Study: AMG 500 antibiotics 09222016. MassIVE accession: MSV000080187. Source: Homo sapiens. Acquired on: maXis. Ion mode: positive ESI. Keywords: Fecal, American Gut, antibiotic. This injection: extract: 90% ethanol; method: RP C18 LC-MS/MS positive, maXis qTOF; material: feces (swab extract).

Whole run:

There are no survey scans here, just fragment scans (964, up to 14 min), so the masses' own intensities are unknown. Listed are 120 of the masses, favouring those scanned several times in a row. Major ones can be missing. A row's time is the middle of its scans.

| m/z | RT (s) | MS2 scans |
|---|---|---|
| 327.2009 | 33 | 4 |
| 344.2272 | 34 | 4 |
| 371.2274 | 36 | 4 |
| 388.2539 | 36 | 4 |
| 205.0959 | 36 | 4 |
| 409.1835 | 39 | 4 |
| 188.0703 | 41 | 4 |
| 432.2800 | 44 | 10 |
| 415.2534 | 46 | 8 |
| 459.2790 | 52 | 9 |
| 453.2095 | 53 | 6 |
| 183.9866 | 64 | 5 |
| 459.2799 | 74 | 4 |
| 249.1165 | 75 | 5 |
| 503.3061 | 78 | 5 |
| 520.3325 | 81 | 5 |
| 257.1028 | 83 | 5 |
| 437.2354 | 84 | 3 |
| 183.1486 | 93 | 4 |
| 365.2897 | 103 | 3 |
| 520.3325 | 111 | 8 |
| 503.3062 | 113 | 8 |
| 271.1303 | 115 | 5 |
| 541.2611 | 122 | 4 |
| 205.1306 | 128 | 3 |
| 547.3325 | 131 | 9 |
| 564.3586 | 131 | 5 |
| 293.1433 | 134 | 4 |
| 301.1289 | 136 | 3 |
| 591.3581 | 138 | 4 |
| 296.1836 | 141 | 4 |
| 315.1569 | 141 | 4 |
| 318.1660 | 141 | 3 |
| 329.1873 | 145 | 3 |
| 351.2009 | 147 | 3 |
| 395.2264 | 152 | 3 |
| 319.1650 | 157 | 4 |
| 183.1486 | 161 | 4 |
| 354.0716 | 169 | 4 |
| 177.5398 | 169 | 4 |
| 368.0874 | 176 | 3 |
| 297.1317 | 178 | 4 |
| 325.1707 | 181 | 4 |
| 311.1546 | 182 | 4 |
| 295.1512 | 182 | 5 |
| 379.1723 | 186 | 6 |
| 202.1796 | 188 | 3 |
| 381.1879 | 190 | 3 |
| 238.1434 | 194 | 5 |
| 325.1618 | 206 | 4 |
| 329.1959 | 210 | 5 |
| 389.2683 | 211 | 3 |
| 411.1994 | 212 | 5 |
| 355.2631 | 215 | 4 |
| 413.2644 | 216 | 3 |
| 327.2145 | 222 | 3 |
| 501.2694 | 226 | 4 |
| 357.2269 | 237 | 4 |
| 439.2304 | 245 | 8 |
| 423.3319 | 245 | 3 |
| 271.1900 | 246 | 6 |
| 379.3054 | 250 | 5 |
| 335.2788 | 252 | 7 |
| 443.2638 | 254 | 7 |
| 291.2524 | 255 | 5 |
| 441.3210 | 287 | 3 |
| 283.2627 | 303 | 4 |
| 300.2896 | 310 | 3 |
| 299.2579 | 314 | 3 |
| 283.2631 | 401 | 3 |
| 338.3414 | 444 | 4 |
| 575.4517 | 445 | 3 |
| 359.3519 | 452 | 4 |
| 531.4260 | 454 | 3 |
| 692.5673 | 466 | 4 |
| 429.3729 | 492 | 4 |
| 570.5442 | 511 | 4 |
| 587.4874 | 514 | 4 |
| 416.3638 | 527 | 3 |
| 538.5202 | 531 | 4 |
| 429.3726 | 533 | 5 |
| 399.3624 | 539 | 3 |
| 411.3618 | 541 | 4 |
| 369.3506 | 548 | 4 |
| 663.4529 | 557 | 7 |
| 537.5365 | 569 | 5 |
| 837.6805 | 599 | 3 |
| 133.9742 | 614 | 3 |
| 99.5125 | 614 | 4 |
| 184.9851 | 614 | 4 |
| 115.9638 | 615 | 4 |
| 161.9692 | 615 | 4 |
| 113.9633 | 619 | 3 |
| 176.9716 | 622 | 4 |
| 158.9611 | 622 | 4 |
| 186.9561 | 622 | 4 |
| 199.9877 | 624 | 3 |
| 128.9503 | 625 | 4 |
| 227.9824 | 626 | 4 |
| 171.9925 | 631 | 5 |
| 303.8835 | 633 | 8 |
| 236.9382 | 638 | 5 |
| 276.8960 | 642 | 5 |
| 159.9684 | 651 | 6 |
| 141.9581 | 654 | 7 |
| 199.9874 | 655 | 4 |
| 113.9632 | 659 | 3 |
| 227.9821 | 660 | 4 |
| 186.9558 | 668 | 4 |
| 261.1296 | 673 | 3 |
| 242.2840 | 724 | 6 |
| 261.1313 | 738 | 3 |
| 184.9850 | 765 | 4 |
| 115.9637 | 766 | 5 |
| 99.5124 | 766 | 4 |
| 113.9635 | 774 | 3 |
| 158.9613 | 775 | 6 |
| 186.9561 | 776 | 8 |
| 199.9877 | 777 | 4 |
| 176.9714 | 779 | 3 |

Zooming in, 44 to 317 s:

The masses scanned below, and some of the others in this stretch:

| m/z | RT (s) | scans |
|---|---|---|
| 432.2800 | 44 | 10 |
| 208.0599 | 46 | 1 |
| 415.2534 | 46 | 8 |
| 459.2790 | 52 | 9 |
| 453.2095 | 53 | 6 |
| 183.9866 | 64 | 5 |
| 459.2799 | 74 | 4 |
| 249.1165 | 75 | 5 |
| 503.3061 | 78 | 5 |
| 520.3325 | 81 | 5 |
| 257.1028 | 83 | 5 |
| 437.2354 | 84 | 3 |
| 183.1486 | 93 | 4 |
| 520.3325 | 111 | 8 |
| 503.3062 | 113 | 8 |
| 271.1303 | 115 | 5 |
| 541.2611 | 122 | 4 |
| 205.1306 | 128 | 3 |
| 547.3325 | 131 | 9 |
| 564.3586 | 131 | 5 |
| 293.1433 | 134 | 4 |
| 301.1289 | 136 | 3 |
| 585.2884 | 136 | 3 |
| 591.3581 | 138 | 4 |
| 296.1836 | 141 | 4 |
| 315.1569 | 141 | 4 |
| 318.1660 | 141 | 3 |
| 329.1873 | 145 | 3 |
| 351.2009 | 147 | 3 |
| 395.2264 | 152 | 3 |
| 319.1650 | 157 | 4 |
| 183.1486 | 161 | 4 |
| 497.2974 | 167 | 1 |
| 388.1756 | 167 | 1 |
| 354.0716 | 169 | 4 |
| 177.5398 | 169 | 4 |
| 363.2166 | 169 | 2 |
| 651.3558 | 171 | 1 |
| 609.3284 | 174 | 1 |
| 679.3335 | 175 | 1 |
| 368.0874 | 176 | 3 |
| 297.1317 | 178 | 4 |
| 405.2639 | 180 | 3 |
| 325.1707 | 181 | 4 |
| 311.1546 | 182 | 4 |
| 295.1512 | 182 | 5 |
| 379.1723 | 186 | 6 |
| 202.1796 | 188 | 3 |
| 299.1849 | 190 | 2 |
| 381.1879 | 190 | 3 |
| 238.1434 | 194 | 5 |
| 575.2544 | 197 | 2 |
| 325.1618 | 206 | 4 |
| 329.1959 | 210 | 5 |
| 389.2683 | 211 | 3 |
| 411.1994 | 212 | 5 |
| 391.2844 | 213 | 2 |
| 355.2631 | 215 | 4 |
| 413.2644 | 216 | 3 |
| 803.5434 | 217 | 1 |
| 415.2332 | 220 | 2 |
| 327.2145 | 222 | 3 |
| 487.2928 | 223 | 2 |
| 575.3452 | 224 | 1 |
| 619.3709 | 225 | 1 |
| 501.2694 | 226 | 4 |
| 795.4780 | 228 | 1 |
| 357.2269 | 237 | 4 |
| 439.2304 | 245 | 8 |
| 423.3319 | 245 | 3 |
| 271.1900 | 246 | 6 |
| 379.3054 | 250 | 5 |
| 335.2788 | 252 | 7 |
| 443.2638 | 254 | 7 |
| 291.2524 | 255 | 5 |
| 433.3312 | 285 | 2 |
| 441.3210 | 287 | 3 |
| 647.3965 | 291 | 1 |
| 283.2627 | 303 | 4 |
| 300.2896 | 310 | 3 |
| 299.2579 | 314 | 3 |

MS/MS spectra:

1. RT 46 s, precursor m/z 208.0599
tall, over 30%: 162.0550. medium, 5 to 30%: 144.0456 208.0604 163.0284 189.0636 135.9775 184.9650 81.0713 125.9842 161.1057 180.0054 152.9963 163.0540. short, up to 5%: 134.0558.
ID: Best ion formula, uncertain: C10H10NO4+. A better scan would help confirm this. Confidence 0.78.
Annotated peaks:
- 208.0604 C10H10NO4+ (precursor)
- 162.0550 C9H8NO2+ (loss of CH2O2)

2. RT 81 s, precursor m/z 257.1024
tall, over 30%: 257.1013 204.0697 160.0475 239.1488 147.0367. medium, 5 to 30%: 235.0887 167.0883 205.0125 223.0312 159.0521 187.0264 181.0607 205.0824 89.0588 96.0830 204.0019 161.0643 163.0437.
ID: Low-mass fragments fit 89.0588 C4H9O2+. Possible markers: 89.0588 (polyethylene glycol unit).

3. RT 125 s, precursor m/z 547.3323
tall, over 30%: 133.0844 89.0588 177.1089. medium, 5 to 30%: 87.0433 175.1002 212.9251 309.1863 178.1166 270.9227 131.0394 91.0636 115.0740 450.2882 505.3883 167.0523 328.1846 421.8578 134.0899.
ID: Likely dodecaethylene glycol, OCCOCCOCCOCCOCCOCCOCCOCCOCCOCCOCCOCCO (C24H50O13, [M+H]+). Confidence 0.82. Likely class: Organooxygen compounds.
Annotated peaks:
- 133.0844 C6H13O3+ (*CCOCCOCCO)
- 115.0740 C6H11O2+
- 89.0588 C4H9O2+ (*CCOCCO)
- 87.0433 C4H7O2+
Candidates for C24H50O13 [M+H]+, with the chance of each:
- dodecaethylene glycol, OCCOCCOCCOCCOCCOCCOCCOCCOCCOCCOCCOCCO, p=0.82
- OCCOCCOCCOCCOCCOCCCCOCCOCCOCCOCCOCCOO, p=0.07
- not listed, p=0.11

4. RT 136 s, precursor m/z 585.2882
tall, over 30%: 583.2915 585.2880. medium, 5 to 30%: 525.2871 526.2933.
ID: Comes out with scan 3, and together they fit one molecule, C24H50O13, as [M+H]+ there and [M+K]+ here. So this ion is probably C24H50KO13+.

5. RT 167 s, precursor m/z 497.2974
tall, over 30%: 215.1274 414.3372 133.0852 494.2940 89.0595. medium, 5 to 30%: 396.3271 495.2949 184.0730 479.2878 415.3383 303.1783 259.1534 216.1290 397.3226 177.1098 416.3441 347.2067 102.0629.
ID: Best ion formula, uncertain: C23H45O11+. A better scan would help confirm this. Confidence 0.68.
Annotated peaks:
- 347.2067 C17H31O7+
- 303.1783 C15H27O6+
- 259.1534 C13H23O5+
- 215.1274 C11H19O4+
- 133.0852 C6H13O3+
- 89.0595 C4H9O2+

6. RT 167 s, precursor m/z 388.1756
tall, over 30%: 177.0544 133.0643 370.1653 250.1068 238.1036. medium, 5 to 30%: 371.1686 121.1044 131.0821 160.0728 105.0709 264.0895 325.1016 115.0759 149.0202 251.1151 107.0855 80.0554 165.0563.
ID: Losses from the precursor: H2O to 370.1653. Low-mass fragments fit 107.0855 C8H11+.

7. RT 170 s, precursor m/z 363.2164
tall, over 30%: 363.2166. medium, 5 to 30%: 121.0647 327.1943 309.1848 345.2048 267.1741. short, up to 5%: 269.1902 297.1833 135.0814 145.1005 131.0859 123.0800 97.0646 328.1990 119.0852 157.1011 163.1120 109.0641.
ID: Tentative: Hydrocortisone (C21H30O5, [M+H]+), CC12CCC(=O)C=C1CCC1C2C(O)CC2(C)C1CCC2(O)C(=O)CO, or a close isomer.
Annotated peaks:
- 363.2166 C21H31O5+ (precursor)
- 345.2048 C21H29O4+ (loss of H2O)
- 327.1943 C21H27O3+ (loss of 2 H2O)
- 309.1848 C21H25O2+ (loss of 3 H2O)
- 297.1833 C20H25O2+
- 269.1902 C19H25O+ (loss of C2H6O4)
- 267.1741 C19H23O+
- 163.1120 C11H15O+
- 157.1011 C12H13+
- 145.1005 C11H13+
- 131.0859 C10H11+
- 123.0800 C8H11O+
- 121.0647 C8H9O+
- 119.0852 C9H11+
- 109.0641 C7H9O+
- 97.0646 C6H9O+

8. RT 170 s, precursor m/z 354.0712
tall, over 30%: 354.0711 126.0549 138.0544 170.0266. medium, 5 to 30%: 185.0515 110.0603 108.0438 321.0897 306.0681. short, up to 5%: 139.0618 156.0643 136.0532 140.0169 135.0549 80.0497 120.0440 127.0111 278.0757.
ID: Tentative: 4'-O-Demethyl pantoprazole sulfide (C15H13F2N3O3S, [M+H]+), COc1c(CSc2nc3ccc(OC(F)F)cc3[nH]2)[nH]ccc1=O, or a close isomer.
Annotated peaks:
- 354.0711 C15H14F2N3O3S+ (precursor)
- 321.0897 C15H13F2N3O3+•
- 306.0681 C14H10F2N3O3+ (loss of CH4S)
- 185.0515 C8H7F2N2O+
- 140.0169 C3H7FNO2S+
- 139.0618 C7H9NO2+•
- 138.0544 C7H8NO2+
- 108.0438 C6H6NO+

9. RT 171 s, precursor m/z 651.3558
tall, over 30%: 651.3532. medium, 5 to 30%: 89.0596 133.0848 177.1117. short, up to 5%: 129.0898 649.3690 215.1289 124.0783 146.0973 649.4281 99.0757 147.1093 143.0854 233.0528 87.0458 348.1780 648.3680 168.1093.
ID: Ion C29H56NaO14+, likely [M+Na]+ of C29H56O14; structure open. Another ion of the same compound would help confirm this. Confidence 0.92.
Annotated peaks:
- 651.3532 C29H56NaO14+ (precursor)
- 177.1117 C8H17O4+
- 143.0854 C11H11+
- 133.0848 C6H13O3+
- 129.0898 C7H13O2+
- 89.0596 C4H9O2+

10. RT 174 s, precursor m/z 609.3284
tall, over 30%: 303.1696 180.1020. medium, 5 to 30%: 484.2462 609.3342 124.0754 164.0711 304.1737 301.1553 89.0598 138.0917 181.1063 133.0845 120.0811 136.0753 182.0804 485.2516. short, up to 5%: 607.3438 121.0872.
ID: Ion C33H45N4O7+, likely [M+H]+ of C33H44N4O7; structure open. Confidence 0.91. Likely class: Tetrapyrroles and derivatives.
Annotated peaks:
- 484.2462 C31H34NO4+
- 303.1696 C17H23N2O3+
- 182.0804 C9H12NO3+
- 180.1020 C10H14NO2+
- 138.0917 C8H12NO+
- 136.0753 C8H10NO+
- 124.0754 C7H10NO+
- 120.0811 C8H10N+

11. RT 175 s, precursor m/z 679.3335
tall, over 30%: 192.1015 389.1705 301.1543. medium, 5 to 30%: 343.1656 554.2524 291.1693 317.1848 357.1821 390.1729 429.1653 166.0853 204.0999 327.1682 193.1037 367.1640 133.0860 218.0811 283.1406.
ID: Low-mass fragments fit 133.0860 C6H13O3+.

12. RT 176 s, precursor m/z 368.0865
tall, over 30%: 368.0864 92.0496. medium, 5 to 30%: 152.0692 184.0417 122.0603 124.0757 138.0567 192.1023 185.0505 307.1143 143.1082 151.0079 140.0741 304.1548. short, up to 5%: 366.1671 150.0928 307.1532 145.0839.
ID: C16H15F2N3O3S, seen as [M+H]+; assigned to Pantoprazole sulfide, COc1ccnc(CSc2nc3ccc(OC(F)F)cc3[nH]2)c1OC. Confidence 0.93. Likely class: Benzimidazoles.
Annotated peaks:
- 368.0864 C16H16F2N3O3S+ (precursor)
- 184.0417 C8H10NO2S+ (*SCc1nccc(OC)c1OC)
- 152.0692 C8H10NO2+ (*Cc1nccc(OC)c1OC)
- 151.0079 C7H5NOS+•
Candidates for C16H15F2N3O3S [M+H]+, with the chance of each:
- Pantoprazole sulfide, COc1ccnc(CSc2nc3ccc(OC(F)F)cc3[nH]2)c1OC, p=0.93
- not listed, p=0.07

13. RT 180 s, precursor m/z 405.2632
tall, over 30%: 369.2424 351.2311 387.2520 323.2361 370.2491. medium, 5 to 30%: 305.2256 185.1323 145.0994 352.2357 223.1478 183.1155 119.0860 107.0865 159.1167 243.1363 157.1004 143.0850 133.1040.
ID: Formula C24H36O5, ion [M+H]+. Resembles 3a-7,12-diketo-cholanic-acid (C1(C(C)CCC(=O)O)CCC2C3C(=O)CC4CC(O)CCC4(C)C3CC(=O)C12C) but not peak for peak; possibly an isomer.
Annotated peaks:
- 369.2424 C24H33O3+ (loss of 2 H2O)
- 323.2361 C23H31O+
- 305.2256 C23H29+
- 243.1363 C16H19O2+
- 185.1323 C14H17+
- 183.1155 C14H15+
- 159.1167 C12H15+
- 157.1004 C12H13+
- 143.0850 C11H11+

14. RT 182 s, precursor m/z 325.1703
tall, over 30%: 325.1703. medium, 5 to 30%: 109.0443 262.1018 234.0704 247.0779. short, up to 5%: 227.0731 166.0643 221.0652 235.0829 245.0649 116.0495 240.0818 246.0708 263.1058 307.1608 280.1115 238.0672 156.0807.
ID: C20H21FN2O, seen as [M+H]+. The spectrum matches Citalopram, c1cc(C2(CCCN(C)C)OCc3cc(C#N)ccc32)ccc1F (MSI level 2). (Benzenoids / Benzene and substituted derivatives).
Annotated peaks:
- 325.1703 C20H22FN2O+ (precursor)
- 307.1608 C20H20FN2+ (loss of H2O)
- 262.1018 C18H13FN+
- 247.0779 C17H10FN+•
- 240.0818 C15H11FNO+ (*C1(c2ccc(F)cc2)OCc2cc(C#N)ccc21)
- 227.0731 C14H10FNO+•
- 166.0643 C12H8N+
- 109.0443 C7H6F+ fluorobenzyl

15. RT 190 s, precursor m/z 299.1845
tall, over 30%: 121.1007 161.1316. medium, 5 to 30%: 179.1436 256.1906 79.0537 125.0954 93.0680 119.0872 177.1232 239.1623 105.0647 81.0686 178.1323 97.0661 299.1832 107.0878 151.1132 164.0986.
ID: The ion is C16H27O5+. Confidence 0.97.
Annotated peaks:
- 299.1832 C16H27O5+ (precursor)
- 239.1623 C14H23O3+ (loss of C2H4O2)
- 161.1316 C12H17+
- 125.0954 C8H13O+
- 121.1007 C9H13+
- 81.0686 C6H9+
- 79.0537 C6H7+
Candidates for C16H26O5 [M+H]+, with the chance of each:
- COC1OC(OC(C)=O)C23OCCC2C(C)CCC3C1C, p=0.15
- COC1OCC(C)C1CCC(C)C1(C(C)=O)CCC(=O)O1, p=0.03
- not listed, p=0.82

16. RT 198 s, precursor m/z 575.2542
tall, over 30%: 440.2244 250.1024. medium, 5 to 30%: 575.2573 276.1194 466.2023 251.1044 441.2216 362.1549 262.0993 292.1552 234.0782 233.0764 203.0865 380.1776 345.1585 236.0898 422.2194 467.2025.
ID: [M+H]+ of C33H35FN2O6; a weak lead is CC(C)c1c(C(=O)Nc2cccc(O)c2)c(-c2ccccc2)c(-c2ccc(F)cc2)n1CCC(O)CC(O)CC(=O)O or something close to it. Confidence 0.51. Likely class: Pyrroles.
Annotated peaks:
- 575.2573 C33H36FN2O6+ (precursor)
- 466.2023 C27H29FNO5+
- 441.2216 C30H30FO2+
- 380.1776 C27H23FN+
- 362.1549 C23H21FNO2+
- 292.1552 C13H23FNO5+
- 250.1024 C17H13FN+
- 236.0898 C12H14NO4+
- 233.0764 C8H13N2O6+
- 203.0865 C13H12FO+

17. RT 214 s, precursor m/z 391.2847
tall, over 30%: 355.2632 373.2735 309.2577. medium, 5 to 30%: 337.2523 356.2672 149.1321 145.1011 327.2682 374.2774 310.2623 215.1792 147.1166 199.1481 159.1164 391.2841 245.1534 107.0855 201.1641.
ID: 12-Ketolithocholic acid, C24H38O4, [M+H]+, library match (level 2). SMILES CC(CCC(=O)O)C1CCC2C3CCC4CC(O)CCC4(C)C3CC(=O)C12C.
Annotated peaks:
- 391.2841 C24H39O4+ (precursor)
- 373.2735 C24H37O3+ (loss of H2O)
- 355.2632 C24H35O2+ (loss of 2 H2O)
- 337.2523 C24H33O+ (loss of 3 H2O)
- 327.2682 C23H35O+ (loss of CH2O2 + H2O)
- 309.2577 C23H33+
- 245.1534 C16H21O2+
- 215.1792 C16H23+
- 199.1481 C15H19+
- 159.1164 C12H15+
- 149.1321 C11H17+
- 147.1166 C11H15+
- 145.1011 C11H13+
- 107.0855 C8H11+

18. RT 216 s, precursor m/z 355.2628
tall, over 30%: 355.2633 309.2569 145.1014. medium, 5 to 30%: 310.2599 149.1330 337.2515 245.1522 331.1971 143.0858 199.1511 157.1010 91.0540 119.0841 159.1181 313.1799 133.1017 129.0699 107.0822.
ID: Appears at about the same time as scan 17, and the two masses fit one molecule, C24H38O4, as [M+H]+ there and [M+H-2H2O]+ here. The ion is then C24H35O2+.
Annotated peaks:
- 355.2633 C24H35O2+ (precursor)
- 337.2515 C24H33O+ (loss of H2O)
- 309.2569 C23H33+ (loss of CH2O2)
- 245.1522 C16H21O2+
- 157.1010 C12H13+
- 145.1014 C11H13+
- 143.0858 C11H11+
- 129.0699 C10H9+
- 119.0841 C9H11+
- 91.0540 C7H7+

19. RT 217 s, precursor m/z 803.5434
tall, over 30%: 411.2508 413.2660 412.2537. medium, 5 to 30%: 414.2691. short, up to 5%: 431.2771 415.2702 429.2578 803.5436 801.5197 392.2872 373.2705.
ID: Appears at about the same time as scan 17, and together they fit one molecule, C24H38O4, as [M+H]+ there and [2M+Na]+ here. That would make the ion C48H76NaO8+.

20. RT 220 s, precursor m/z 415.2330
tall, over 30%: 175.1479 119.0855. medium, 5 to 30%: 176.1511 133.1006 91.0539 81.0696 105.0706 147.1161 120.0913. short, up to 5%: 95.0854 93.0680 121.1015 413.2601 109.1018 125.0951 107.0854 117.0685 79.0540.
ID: Ion C21H35O8+, likely [M+H]+ of C21H34O8; structure open. Confidence 0.90.
Annotated peaks:
- 175.1479 C13H19+
- 147.1161 C11H15+
- 133.1006 C10H13+
- 121.1015 C9H13+
- 119.0855 C9H11+
- 95.0854 C7H11+
- 91.0539 C7H7+
- 81.0696 C6H9+
Candidates for C21H34O8 [M+H]+, with the chance of each:
- CC(=O)OC(C)C=CC1=C(C)CC(OC2OC(CO)C(O)C(O)C2O)CC1(C)C (in silico), p=0.11
- not listed, p=0.89

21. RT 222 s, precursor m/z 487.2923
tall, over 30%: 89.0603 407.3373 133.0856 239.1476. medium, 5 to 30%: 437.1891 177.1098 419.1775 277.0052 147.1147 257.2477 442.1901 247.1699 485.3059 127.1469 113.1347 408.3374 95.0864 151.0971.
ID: Ion C22H47O9S+, likely [M+H]+ of C22H46O9S; structure open.

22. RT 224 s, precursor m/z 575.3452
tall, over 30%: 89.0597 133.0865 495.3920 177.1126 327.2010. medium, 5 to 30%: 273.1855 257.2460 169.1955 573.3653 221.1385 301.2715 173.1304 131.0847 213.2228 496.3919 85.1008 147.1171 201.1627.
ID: [M+H]+ of C26H54O11S; a weak lead is CCCCCCCCCCCCOCCOCCOCCOCCOCCOCCOCCOS(=O)(=O)O or something close to it.

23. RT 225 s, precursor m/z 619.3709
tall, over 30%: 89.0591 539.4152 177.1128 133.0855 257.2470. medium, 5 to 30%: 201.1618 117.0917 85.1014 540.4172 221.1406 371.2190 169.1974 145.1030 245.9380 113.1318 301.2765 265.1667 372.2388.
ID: Ion C28H59O12S+, likely [M+H]+ of C28H58O12S; structure open. Confidence 0.80.
Annotated peaks:
- 539.4152 C28H59O9+ (loss of SO3)
- 257.2470 C16H33O2+
- 145.1030 C8H17S+
- 133.0855 C6H13O3+
- 113.1318 C8H17+
- 89.0591 C4H9O2+
- 85.1014 C6H13+
Candidates for C28H58O12S [M+H]+, with the chance of each:
- CCCCCCCCCCCCOCCOCCOCCOCCOCCOCCOCCOCCOS(=O)(=O)O, p=0.49
- not listed, p=0.51

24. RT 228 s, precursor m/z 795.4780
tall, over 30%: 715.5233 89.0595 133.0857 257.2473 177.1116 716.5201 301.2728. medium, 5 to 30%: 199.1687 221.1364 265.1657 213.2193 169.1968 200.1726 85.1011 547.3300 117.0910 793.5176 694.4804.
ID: Best ion formula, uncertain: C36H75O16S+. Confidence 0.86.
Annotated peaks:
- 547.3300 C24H51O13+
- 301.2728 C18H37O3+
- 257.2473 C16H33O2+
- 221.1364 C10H21O5+
- 213.2193 C14H29O+
- 199.1687 C12H23O2+
- 177.1116 C8H17O4+
- 133.0857 C6H13O3+
- 117.0910 C6H13O2+
- 89.0595 C4H9O2+
- 85.1011 C6H13+

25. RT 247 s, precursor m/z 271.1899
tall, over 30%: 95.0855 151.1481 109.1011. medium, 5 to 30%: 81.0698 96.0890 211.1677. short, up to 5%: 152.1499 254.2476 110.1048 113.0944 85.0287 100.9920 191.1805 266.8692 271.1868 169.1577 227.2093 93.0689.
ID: Ion C15H27O4+, likely [M+H]+ of C15H26O4; structure open. Confidence 0.92.
Annotated peaks:
- 271.1868 C15H27O4+ (precursor)
- 211.1677 C13H23O2+ (loss of C2H4O2)
- 151.1481 C11H19+
- 109.1011 C8H13+
- 95.0855 C7H11+
- 81.0698 C6H9+
Candidates for C15H26O4 [M+H]+, with the chance of each:
- [(Z)-2-acetyloxyundec-5-enyl] acetate, CCCCCC=CCCC(COC(C)=O)OC(C)=O, p=0.08
- CC(=O)OCCC1C(C)(C)CCCC1(C)OC(C)=O, p=0.04
- CCCCCC=CCC(CCOC(C)=O)OC(C)=O (in silico), p=0.03
- not listed, p=0.85

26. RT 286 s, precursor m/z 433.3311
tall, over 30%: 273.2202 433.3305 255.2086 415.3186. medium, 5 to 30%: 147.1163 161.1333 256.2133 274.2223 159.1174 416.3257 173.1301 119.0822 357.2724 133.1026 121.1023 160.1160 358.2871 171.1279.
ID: Ion C27H45O4+, likely [M+H]+ of C27H44O4; structure open. Confidence 0.95.
Annotated peaks:
- 433.3305 C27H45O4+ (precursor)
- 416.3257 C27H44O3+•
- 415.3186 C27H43O3+ (loss of H2O)
- 273.2202 C19H29O+
- 255.2086 C19H27+
- 147.1163 C11H15+

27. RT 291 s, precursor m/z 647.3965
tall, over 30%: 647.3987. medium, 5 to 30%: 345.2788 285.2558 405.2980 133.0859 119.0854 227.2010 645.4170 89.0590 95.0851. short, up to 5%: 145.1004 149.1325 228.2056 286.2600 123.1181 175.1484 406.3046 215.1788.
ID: Low-mass fragments fit 149.1325 C11H17+, 145.1004 C11H13+, 133.0859 C6H13O3+, 119.0854 C9H11+, 95.0851 C7H11+, 89.0590 C4H9O2+. Possible markers: 133.0859 (polyethylene glycol unit), 89.0590 (polyethylene glycol unit).

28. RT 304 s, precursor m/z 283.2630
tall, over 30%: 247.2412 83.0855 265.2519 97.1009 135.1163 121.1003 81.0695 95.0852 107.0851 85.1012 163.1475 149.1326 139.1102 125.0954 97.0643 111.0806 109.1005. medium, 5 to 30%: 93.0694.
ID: The ion is C18H35O2+. May be an in-source fragment. Confidence 1.00.
Annotated peaks:
- 265.2519 C18H33O+ (loss of H2O)
- 247.2412 C18H31+ (loss of 2 H2O)
- 149.1326 C11H17+
- 139.1102 C9H15O+
- 135.1163 C10H15+
- 125.0954 C8H13O+
- 121.1003 C9H13+
- 111.0806 C7H11O+
- 109.1005 C8H13+
- 107.0851 C8H11+
- 97.1009 C7H13+
- 97.0643 C6H9O+
- 95.0852 C7H11+
- 93.0694 C7H9+
- 85.1012 C6H13+
- 83.0855 C6H11+
- 81.0695 C6H9+

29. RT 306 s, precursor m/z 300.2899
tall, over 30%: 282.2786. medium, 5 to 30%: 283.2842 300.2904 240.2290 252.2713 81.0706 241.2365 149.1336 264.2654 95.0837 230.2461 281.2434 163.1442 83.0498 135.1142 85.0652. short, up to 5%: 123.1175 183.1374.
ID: The ion is C18H38NO2+. May be an in-source fragment. Confidence 1.00.
Annotated peaks:
- 300.2904 C18H38NO2+ (precursor)
- 282.2786 C18H36NO+ (loss of H2O)
- 230.2461 C14H32NO+ (loss of C4H6O)
- 85.0652 C5H9O+
- 83.0498 C5H7O+

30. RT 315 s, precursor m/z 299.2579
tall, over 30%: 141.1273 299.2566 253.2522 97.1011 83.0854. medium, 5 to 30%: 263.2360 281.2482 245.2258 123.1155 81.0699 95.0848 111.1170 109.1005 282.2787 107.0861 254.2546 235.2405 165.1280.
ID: The ion is C18H35O3+. Confidence 1.00. Likely class: Fatty Acyls.
Annotated peaks:
- 299.2566 C18H35O3+ (precursor)
- 263.2360 C18H31O+ (loss of 2 H2O)
- 253.2522 C17H33O+ (loss of CH2O2)
- 245.2258 C18H29+ (loss of 3 H2O)
- 235.2405 C17H31+ (loss of CH2O2 + H2O)
- 141.1273 C9H17O+
- 123.1155 C9H15+
- 111.1170 C8H15+
- 109.1005 C8H13+
- 107.0861 C8H11+
- 97.1011 C7H13+
- 95.0848 C7H11+
- 83.0854 C6H11+
- 81.0699 C6H9+

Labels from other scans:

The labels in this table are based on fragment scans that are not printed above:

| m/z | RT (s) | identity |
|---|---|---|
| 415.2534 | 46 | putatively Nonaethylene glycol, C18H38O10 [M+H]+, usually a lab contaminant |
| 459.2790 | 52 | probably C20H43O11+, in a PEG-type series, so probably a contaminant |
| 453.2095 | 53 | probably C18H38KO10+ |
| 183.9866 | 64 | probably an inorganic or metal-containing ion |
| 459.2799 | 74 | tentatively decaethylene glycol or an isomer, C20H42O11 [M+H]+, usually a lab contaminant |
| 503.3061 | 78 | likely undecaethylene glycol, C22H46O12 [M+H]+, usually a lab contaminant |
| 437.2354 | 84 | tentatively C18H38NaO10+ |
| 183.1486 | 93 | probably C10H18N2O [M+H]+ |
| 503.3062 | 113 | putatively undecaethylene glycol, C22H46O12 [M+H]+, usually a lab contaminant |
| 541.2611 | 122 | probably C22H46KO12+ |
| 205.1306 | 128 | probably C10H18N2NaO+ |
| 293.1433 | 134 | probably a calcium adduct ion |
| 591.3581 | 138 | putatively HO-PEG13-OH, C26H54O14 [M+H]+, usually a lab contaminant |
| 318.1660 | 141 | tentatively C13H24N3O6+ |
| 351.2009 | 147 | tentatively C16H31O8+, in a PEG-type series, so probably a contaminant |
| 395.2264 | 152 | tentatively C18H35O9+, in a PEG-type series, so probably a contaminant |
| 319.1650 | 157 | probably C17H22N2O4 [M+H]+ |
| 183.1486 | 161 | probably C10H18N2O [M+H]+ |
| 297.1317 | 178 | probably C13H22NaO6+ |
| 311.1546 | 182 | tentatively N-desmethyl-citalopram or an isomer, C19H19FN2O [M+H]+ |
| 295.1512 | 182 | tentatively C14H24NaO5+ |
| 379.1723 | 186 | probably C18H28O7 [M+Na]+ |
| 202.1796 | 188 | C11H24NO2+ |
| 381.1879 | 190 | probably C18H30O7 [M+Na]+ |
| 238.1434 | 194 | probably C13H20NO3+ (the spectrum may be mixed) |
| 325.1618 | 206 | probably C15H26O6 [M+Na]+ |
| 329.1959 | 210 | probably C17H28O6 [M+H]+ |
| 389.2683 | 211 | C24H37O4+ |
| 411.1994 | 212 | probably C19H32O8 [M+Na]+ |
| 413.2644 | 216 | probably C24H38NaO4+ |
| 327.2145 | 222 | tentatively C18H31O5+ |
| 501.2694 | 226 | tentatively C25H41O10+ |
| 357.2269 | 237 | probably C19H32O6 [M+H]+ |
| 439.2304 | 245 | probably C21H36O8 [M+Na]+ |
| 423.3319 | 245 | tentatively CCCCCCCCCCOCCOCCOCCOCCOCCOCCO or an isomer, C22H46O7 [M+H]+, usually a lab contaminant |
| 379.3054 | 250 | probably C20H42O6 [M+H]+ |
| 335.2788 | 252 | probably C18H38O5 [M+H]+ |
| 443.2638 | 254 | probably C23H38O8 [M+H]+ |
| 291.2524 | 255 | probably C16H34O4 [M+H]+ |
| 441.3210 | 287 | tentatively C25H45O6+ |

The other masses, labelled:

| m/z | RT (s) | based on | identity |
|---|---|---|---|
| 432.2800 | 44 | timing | probably [M+NH4]+ of the molecule that gives 415.2534 (putatively Nonaethylene glycol), usually a lab contaminant |
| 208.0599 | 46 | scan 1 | tentatively C10H10NO4+ |
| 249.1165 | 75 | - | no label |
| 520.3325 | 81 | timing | probably [M+NH4]+ of the molecule that gives 503.3061 (likely undecaethylene glycol), usually a lab contaminant |
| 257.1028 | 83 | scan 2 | no label |
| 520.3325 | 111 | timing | probably [M+NH4]+ of the molecule that gives 503.3062 (putatively undecaethylene glycol), usually a lab contaminant |
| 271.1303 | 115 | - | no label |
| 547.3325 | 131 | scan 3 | likely dodecaethylene glycol, C24H50O13 [M+H]+, usually a lab contaminant |
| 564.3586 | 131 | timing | probably [M+NH4]+ of the molecule that gives 547.3325 (likely dodecaethylene glycol), usually a lab contaminant |
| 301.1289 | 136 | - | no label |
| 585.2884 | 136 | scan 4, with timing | probably [M+K]+ of the molecule that gives 547.3325 (likely dodecaethylene glycol), usually a lab contaminant |
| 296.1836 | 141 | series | likely an ethoxylated polymer, one of a series with steps of C2H4O |
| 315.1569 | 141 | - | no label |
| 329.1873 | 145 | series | likely an ethoxylated polymer, one of a series with steps of C2H4O |
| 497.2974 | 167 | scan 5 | tentatively C23H45O11+ |
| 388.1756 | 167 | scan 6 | no label |
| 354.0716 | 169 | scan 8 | tentatively 4'-O-Demethyl pantoprazole sulfide or an isomer, C15H13F2N3O3S [M+H]+ |
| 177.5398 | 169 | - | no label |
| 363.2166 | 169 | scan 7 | tentatively Hydrocortisone or an isomer, C21H30O5 [M+H]+ |
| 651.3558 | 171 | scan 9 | probably C29H56O14 [M+Na]+ |
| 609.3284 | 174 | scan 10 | probably C33H44N4O7 [M+H]+ |
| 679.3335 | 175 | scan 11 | no label |
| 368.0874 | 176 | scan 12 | Pantoprazole sulfide, C16H15F2N3O3S [M+H]+ |
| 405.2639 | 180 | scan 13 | tentatively 3a-7,12-diketo-cholanic-acid or an isomer, C24H36O5 [M+H]+ |
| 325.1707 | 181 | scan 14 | putatively Citalopram, C20H21FN2O [M+H]+ |
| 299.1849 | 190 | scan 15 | C16H27O5+ |
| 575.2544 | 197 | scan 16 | tentatively CC(C)c1c(C(=O)Nc2cccc(O)c2)c(-c2ccccc2)c(-c2ccc(F)cc2)n1CCC(O)CC(O)CC(=O)O or an isomer, C33H35FN2O6 [M+H]+ |
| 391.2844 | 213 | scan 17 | putatively 12-Ketolithocholic acid, C24H38O4 [M+H]+ |
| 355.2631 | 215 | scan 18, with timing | probably [M+H-2H2O]+ of the molecule that gives 391.2844 (putatively 12-Ketolithocholic acid) |
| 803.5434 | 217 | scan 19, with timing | probably [2M+Na]+ of the molecule that gives 391.2844 (putatively 12-Ketolithocholic acid) |
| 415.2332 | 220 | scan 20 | probably C21H34O8 [M+H]+ |
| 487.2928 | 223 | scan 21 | probably C22H46O9S [M+H]+ |
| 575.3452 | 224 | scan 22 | tentatively CCCCCCCCCCCCOCCOCCOCCOCCOCCOCCOCCOS(=O)(=O)O or an isomer, C26H54O11S [M+H]+, usually a lab contaminant |
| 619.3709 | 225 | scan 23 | probably C28H58O12S [M+H]+ |
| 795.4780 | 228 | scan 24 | tentatively C36H75O16S+ |
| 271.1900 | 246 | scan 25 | probably C15H26O4 [M+H]+ |
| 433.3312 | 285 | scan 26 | probably C27H44O4 [M+H]+ |
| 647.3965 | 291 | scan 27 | no label |
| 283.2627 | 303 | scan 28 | C18H35O2+ |
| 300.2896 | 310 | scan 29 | C18H38NO2+ |
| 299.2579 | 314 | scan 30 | C18H35O3+ |

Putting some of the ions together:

- At 46 s, 2 masses probably come from one molecule, putatively Nonaethylene glycol (C18H38O10), usually a lab contaminant: 415.2534 [M+H]+ and 432.2800 [M+NH4]+.
- At 78 s, 2 masses probably come from one molecule, likely undecaethylene glycol (C22H46O12), usually a lab contaminant: 503.3061 [M+H]+ and 520.3325 [M+NH4]+.
- At 113 s, 2 masses probably come from one molecule, putatively undecaethylene glycol (C22H46O12), usually a lab contaminant: 503.3062 [M+H]+ and 520.3325 [M+NH4]+.
- At 131 s, 3 masses probably come from one molecule, likely dodecaethylene glycol (C24H50O13), usually a lab contaminant: 547.3325 [M+H]+, 564.3586 [M+NH4]+ and 585.2884 [M+K]+.
- At 213 s, 3 masses probably come from one molecule, putatively 12-Ketolithocholic acid (C24H38O4): 391.2844 [M+H]+, 355.2631 [M+H-2H2O]+ and 803.5434 [2M+Na]+.